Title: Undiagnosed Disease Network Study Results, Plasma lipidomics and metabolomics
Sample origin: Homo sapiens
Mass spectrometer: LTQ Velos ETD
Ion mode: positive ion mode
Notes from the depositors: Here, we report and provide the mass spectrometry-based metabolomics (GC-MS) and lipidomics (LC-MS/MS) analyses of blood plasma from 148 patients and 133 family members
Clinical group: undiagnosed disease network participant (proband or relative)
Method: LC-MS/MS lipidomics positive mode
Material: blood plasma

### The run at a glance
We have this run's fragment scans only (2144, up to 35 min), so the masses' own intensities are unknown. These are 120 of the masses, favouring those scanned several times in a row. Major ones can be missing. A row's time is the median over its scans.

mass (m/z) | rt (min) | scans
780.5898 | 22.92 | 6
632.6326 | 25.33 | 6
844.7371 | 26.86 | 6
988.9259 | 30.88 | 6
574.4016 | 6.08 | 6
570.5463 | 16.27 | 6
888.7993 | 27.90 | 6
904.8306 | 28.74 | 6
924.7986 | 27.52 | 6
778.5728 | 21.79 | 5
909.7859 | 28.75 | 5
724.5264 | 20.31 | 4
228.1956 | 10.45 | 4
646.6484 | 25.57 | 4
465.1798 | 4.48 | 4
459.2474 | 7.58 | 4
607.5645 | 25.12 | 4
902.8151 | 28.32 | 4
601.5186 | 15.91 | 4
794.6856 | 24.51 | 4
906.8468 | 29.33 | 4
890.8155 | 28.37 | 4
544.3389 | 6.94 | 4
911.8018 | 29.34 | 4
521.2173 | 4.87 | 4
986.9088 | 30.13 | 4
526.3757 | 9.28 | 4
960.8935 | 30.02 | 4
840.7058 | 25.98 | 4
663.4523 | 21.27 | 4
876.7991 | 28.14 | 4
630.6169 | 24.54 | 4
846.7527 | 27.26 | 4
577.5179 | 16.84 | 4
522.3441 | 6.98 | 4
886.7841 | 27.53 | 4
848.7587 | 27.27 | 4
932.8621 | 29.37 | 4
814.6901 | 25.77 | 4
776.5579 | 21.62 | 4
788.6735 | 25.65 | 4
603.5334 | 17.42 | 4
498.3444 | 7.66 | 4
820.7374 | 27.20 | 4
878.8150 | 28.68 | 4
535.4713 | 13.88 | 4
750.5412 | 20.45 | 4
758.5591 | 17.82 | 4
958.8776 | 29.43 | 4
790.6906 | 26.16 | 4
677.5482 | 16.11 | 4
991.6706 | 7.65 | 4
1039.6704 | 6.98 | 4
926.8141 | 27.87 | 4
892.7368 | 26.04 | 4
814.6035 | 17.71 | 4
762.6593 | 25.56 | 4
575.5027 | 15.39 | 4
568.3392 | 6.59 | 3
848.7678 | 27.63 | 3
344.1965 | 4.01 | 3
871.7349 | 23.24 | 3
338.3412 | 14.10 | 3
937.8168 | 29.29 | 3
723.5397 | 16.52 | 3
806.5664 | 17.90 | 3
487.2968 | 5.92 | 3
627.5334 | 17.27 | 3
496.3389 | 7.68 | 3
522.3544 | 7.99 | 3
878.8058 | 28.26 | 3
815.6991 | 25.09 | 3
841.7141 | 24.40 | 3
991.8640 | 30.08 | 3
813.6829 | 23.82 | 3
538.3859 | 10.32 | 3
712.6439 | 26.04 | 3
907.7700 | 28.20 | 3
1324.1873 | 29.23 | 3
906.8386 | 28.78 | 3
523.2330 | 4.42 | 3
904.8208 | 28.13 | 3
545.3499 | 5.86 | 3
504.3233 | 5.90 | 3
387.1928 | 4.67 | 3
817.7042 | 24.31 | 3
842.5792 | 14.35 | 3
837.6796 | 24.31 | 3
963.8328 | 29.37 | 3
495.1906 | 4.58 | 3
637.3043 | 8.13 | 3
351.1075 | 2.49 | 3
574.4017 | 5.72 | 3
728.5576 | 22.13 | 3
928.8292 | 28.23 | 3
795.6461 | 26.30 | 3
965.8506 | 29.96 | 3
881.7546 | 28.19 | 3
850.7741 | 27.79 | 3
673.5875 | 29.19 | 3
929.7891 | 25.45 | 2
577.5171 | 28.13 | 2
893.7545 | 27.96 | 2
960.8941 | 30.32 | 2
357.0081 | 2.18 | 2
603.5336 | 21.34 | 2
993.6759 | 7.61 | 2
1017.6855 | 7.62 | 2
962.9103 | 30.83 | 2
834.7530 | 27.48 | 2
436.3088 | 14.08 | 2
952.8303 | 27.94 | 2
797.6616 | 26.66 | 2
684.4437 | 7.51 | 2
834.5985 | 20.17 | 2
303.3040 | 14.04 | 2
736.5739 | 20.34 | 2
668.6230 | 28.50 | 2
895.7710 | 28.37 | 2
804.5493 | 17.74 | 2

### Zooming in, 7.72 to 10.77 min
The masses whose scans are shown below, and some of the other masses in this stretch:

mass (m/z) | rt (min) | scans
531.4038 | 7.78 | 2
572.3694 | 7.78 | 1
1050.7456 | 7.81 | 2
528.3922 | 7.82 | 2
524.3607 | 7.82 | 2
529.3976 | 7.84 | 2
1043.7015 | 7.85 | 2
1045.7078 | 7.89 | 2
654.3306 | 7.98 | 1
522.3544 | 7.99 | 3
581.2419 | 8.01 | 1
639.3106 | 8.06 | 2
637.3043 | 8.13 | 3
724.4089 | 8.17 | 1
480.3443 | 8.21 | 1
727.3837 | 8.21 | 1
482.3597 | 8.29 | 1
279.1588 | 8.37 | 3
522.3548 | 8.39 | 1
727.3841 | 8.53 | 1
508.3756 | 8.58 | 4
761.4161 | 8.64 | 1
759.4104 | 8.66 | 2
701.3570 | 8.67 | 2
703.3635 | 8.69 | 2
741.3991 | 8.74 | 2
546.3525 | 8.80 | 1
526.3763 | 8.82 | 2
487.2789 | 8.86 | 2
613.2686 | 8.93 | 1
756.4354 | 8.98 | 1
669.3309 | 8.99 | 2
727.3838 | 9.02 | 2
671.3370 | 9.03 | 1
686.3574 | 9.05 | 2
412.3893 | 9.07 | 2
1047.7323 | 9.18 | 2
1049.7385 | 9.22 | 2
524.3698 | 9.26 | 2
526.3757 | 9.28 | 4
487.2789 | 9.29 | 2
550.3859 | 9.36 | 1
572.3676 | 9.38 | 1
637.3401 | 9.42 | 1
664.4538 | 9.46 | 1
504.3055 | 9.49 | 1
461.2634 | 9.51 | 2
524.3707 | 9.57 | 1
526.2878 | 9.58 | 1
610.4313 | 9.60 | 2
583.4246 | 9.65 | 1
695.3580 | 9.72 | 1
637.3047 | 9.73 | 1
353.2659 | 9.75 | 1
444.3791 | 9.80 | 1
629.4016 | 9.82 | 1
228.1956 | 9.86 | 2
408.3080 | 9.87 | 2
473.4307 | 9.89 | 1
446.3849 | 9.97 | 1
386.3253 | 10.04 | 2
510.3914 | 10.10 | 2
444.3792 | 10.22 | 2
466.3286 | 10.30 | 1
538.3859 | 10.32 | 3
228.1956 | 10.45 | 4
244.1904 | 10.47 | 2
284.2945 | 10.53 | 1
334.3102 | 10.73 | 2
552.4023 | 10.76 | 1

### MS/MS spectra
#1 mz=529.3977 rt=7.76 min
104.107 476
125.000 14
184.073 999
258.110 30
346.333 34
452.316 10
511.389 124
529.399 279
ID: Formula candidates: C32H53N2O4+ 0.53; C25H58N2O7P+ 0.42. The first would be C32H52N2O4 as [M+H]+. If C32H53N2O4+: fragments: 511.389 C32H51N2O3+, 104.107 C5H14NO+. Mass differences fit H2O to 511.389.

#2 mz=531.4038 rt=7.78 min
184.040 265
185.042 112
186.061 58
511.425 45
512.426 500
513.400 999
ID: Best ion formula, uncertain: C33H55O5+. This scan alone may not settle the call.

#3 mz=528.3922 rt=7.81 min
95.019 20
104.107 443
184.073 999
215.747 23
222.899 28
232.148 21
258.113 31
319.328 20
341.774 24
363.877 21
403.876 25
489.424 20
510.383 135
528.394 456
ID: Mass differences fit H2O to 510.383. By mass alone: 104.107 C5H14NO+. Possible markers: 104.107 (choline).

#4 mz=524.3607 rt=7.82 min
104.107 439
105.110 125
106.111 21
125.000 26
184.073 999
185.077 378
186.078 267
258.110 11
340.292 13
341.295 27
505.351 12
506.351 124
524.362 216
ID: Composition C26H53NO7P+; not identified further. The selected precursor is its M+2 isotope peak. Confidence 0.96.

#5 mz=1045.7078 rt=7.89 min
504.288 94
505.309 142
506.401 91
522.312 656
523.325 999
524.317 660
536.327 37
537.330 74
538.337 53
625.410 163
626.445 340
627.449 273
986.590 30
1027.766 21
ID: Best ion formula, uncertain: C52H105N2O14P2+. The selected precursor is its M+2 isotope peak.

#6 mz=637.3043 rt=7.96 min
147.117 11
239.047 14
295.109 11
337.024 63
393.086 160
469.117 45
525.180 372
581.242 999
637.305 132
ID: Best ion formula, uncertain: C33H51O8P2+. Another ion of the same compound would help confirm this. Confidence 0.67.
Assigned peaks: 637.305 = precursor | 581.242 = C29H43O8P2+ (C4H8 lost) | 525.180 = C25H35O8P2+ | 469.117 = C21H27O8P2+ | 393.086 = C15H23O8P2+ | 337.024 = C11H15O8P2+

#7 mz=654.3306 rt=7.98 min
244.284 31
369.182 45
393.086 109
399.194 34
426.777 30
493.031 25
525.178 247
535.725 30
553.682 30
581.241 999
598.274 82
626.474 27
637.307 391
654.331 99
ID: Best ion formula, uncertain: C33H54NO8P2+. Confidence 0.58.
Candidates for C33H50O8P2 [M+NH4]+, with the chance of each: 0.33 CC(C)(C)c1ccc(OP2(=O)OCC3(CO2)COP(=O)(Oc2ccc(C(C)(C)C)cc2C(C)(C)C)OC3)c(C(C)(C)C)c1 | 0.67 none of these
Assigned peaks: 654.331 = precursor | 637.307 = C33H51O8P2+ (NH3 lost) | 581.241 = C29H43O8P2+ (C4H11N lost) | 525.178 = C25H35O8P2+ | 393.086 = C15H23O8P2+ | 369.182 = C19H30O5P+

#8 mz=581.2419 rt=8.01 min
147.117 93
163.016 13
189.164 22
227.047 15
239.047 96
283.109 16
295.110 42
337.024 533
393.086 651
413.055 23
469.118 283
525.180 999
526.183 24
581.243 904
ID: Formula candidates: C29H43O8P2+ 0.19. Mass differences fit C4H8 to 525.180. By mass alone: 147.117 C11H15+.

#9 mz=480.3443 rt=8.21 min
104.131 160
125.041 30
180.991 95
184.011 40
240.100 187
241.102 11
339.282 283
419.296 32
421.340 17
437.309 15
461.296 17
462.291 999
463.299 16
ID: Best ion formula, uncertain: C24H51NO6P+. This scan alone may not settle the call. Some main peaks are unassigned, so the spectrum may be mixed.

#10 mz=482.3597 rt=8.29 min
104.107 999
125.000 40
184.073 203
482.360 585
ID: Probably LPC O-16:0, C24H52NO6P, as [M+H]+. Confidence 0.84.
Assigned peaks: 482.360 = precursor | 184.073 = C5H15NO4P+ | 125.000 = C2H6O4P+ | 104.107 = C5H14NO+

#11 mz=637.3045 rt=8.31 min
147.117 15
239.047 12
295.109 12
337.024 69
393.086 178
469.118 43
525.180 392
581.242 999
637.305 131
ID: Formula candidates: C29H49O15+ 0.71. The first would be C29H48O15 as [M+H]+. If C29H49O15+: peaks explained: 581.242 C25H41O15+, 525.180 C21H33O15+, 469.118 C17H25O15+, 393.086 C11H21O15+. Mass differences fit C4H8 to 581.242.

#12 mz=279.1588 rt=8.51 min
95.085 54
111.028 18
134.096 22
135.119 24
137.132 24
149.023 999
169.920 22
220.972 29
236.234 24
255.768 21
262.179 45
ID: Ion C16H23O4+, likely [M+H]+ of C16H22O4; structure open. Confidence 0.95.
Assigned peaks: 149.023 = C8H5O3+ | 95.085 = C7H11+

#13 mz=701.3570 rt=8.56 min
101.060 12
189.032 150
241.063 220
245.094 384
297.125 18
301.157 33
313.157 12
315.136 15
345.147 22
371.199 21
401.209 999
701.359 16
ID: Best ion formula, uncertain: C35H59O10P2+. Confidence 0.75.
Assigned peaks: 701.359 = precursor | 401.209 = C20H34O6P+ | 245.094 = C11H18O4P+ | 241.063 = C11H14O4P+ | 189.032 = C7H10O4P+

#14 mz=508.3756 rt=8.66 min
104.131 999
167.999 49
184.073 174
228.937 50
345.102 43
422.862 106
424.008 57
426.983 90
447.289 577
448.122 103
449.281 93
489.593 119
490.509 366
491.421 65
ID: Best ion formula, uncertain: C26H55NO6P+. Some main peaks are unassigned, so the spectrum may be mixed.

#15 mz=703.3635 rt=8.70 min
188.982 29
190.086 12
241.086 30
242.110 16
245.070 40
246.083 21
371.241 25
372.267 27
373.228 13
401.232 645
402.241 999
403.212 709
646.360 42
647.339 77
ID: Best ion formula, uncertain: C35H59O10P2+. The selected precursor is its M+2 isotope peak. Confidence 0.65.

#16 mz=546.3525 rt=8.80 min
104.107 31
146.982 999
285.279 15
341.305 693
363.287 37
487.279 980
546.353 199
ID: Probably LPC 18:0, C26H54NO7P, as [M+Na]+. Confidence 0.74.
Assigned peaks: 546.353 = precursor | 487.279 = C23H45NaO7P+ (C3H9N lost) | 341.305 = C21H41O3+ | 146.982 = C2H5NaO4P+

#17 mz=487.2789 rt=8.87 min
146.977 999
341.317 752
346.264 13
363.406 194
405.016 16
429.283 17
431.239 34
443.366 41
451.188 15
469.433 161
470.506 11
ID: Best ion formula, uncertain: C23H45NaO7P+. This scan alone may not settle the call. Some main peaks are unassigned, so the spectrum may be mixed.

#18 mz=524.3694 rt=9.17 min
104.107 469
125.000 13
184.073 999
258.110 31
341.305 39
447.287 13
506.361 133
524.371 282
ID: lysophosphatidylcholine; LPC 18:0; C26H54NO7P; [M+H]+.
Assigned peaks: 524.371 = precursor | 506.361 = C26H53NO6P+ (H2O lost) | 184.073 = C5H15NO4P+ | 104.107 = C5H14NO+

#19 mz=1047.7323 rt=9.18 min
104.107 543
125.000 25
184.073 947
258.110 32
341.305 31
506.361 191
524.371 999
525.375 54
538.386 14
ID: Appears at about the same time as scan 18, and the two masses fit one molecule, C26H54NO7P, as [M+H]+ there and [2M+H]+ here. So this ion is probably C52H109N2O14P2+.
Assigned peaks: 184.073 = C5H15NO4P+ | 104.107 = C5H14NO+

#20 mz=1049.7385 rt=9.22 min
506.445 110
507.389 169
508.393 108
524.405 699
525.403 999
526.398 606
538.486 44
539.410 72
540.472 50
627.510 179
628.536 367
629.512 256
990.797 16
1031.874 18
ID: Composition C52H109N2O14P2+; not identified further. The selected precursor is its M+2 isotope peak.

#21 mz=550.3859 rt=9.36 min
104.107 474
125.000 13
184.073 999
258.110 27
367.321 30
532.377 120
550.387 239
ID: lysophosphatidylcholine; LPC 20:1; C28H56NO7P; [M+H]+.
Assigned peaks: 550.387 = precursor | 532.377 = C28H55NO6P+ (H2O lost) | 184.073 = C5H15NO4P+ | 104.107 = C5H14NO+

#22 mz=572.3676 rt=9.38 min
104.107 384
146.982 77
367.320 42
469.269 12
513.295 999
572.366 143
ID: Appears at about the same time as scan 21, and the two masses fit one molecule, C28H56NO7P, as [M+H]+ there and [M+Na]+ here. So this ion is probably C28H56NNaO7P+.
Assigned peaks: 572.366 = precursor | 513.295 = C25H47NaO7P+ (C3H9N lost) | 367.320 = C23H43O3+ | 146.982 = C2H5NaO4P+ | 104.107 = C5H14NO+

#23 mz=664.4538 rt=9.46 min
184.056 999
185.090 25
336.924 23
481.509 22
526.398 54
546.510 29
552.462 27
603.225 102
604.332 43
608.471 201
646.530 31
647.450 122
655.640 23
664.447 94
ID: Best ion formula, uncertain: C34H67NO9P+. This scan alone may not settle the call.

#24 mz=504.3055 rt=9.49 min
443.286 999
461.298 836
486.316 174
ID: Composition C23H48NNaO7P+; not identified further. This scan alone may not settle the call.

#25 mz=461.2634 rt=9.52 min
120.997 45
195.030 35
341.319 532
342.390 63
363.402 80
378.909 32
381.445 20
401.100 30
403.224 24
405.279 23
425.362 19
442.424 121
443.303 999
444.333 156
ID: Composition C21H43NaO7P+; not identified further. This scan alone may not settle the call. Some main peaks are unassigned, so the spectrum may be mixed.

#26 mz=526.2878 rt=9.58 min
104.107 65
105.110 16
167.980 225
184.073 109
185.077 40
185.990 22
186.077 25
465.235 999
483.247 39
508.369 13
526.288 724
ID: Formula candidates: C27H41N3NaO6+ 0.15. By mass alone: 104.107 C5H14NO+.

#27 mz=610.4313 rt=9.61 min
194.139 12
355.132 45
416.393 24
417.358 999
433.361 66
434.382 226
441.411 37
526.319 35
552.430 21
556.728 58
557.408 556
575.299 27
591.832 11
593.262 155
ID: Best ion formula, uncertain: C34H60NO8+. Confidence 0.90. Likely class: Prenol lipids. This scan alone may not settle the call.
Assigned peaks: 557.408 = C34H55NO5+• | 417.358 = C24H49O5+

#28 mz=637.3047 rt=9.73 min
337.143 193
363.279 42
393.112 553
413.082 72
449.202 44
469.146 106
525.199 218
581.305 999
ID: Best ion formula, uncertain: C33H51O8P2+. This scan alone may not settle the call.

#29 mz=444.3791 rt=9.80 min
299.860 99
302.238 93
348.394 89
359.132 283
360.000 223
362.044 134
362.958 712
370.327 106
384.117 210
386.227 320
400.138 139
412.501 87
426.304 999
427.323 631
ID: Reads as siloxane background ion. This scan alone may not settle the call. Confidence 0.93.

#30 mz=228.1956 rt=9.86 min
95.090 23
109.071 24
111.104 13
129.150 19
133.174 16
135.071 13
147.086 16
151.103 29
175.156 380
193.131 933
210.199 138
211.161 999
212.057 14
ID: Best ion formula, uncertain: C13H26NO2+. This scan alone may not settle the call. Some main peaks are unassigned, so the spectrum may be mixed.

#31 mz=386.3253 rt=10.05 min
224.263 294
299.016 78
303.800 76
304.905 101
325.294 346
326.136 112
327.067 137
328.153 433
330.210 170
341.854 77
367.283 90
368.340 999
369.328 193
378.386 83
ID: Best ion formula, uncertain: C22H44NO4+. Some main peaks are unassigned, so the spectrum may be mixed.

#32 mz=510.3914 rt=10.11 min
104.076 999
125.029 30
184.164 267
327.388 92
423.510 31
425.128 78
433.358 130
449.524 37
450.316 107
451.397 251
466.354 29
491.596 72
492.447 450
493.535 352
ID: Best ion formula, uncertain: C26H57NO6P+. This scan alone may not settle the call.

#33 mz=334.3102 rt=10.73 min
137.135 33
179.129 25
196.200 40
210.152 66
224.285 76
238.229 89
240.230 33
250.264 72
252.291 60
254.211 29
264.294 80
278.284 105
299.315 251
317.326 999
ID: Composition C22H40NO+; not identified further. This scan alone may not settle the call. Some main peaks are unassigned, so the spectrum may be mixed.

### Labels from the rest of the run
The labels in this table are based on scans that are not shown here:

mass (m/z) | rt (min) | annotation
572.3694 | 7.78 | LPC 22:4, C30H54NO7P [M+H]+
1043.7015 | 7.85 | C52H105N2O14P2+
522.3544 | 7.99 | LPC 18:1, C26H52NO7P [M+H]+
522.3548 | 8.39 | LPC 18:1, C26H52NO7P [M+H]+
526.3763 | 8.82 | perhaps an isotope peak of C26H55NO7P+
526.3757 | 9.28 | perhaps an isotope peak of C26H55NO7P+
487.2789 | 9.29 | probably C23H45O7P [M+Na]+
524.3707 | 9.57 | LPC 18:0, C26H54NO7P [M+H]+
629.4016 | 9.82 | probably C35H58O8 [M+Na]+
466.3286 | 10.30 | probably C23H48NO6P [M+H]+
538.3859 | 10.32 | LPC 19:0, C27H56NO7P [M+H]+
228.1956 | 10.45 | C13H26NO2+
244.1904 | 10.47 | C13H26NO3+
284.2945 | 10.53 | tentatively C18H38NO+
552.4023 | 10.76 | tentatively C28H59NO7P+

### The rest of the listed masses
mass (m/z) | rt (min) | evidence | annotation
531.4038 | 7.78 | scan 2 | tentatively C33H55O5+
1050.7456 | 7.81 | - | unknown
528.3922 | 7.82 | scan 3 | unknown
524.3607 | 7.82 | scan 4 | perhaps an isotope peak of C26H53NO7P+
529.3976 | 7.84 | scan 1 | unknown
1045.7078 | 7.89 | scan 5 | perhaps an isotope peak of C52H105N2O14P2+
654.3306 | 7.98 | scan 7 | tentatively C33H54NO8P2+
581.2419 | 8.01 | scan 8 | unknown
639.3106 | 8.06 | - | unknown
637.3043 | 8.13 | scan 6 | tentatively C33H51O8P2+
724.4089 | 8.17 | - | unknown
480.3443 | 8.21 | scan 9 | tentatively C24H51NO6P+ (the spectrum may be mixed)
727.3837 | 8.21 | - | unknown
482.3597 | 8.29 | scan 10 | likely LPC O-16:0, C24H52NO6P [M+H]+
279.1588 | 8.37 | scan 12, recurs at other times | probably C16H22O4 [M+H]+ (perhaps background, or a peak's tail)
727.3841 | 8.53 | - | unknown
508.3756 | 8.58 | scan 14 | tentatively C26H55NO6P+ (the spectrum may be mixed)
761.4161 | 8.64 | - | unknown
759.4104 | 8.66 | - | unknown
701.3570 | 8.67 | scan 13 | tentatively C35H59O10P2+
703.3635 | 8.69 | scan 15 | perhaps an isotope peak of C35H59O10P2+
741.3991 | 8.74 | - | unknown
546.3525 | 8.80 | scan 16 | likely LPC 18:0, C26H54NO7P [M+Na]+
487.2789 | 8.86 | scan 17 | tentatively C23H45NaO7P+ (the spectrum may be mixed)
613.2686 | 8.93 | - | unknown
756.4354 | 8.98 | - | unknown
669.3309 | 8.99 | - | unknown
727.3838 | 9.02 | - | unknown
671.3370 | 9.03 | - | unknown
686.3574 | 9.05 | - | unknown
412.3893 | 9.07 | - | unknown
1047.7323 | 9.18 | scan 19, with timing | probably [2M+H]+ of the molecule that gives 524.3698 (LPC 18:0)
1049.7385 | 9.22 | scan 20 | perhaps an isotope peak of C52H109N2O14P2+
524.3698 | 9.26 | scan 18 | LPC 18:0, C26H54NO7P [M+H]+
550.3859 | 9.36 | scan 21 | LPC 20:1, C28H56NO7P [M+H]+
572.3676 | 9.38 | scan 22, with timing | probably [M+Na]+ of the molecule that gives 550.3859 (LPC 20:1)
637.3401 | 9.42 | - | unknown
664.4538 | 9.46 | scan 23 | tentatively C34H67NO9P+
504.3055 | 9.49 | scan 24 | probably C23H48NNaO7P+
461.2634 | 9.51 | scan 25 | probably C21H43NaO7P+ (the spectrum may be mixed)
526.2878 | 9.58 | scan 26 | unknown
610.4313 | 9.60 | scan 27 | tentatively C34H60NO8+
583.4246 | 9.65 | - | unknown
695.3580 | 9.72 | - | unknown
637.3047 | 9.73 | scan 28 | tentatively C33H51O8P2+
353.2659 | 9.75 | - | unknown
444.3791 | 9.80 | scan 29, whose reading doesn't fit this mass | unknown
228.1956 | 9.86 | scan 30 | tentatively C13H26NO2+ (the spectrum may be mixed)
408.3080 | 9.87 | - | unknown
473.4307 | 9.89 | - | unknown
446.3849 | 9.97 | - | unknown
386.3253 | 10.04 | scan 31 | tentatively C22H44NO4+ (the spectrum may be mixed)
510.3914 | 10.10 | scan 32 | tentatively C26H57NO6P+
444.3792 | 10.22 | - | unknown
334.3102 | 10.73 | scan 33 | probably C22H40NO+ (the spectrum may be mixed)

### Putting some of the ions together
- At 9.26 min, 2 masses probably come from one molecule, LPC 18:0 (C26H54NO7P): 524.3698 [M+H]+ and 1047.7323 [2M+H]+.
- At 9.36 min, 2 masses probably come from one molecule, LPC 20:1 (C28H56NO7P): 550.3859 [M+H]+ and 572.3676 [M+Na]+.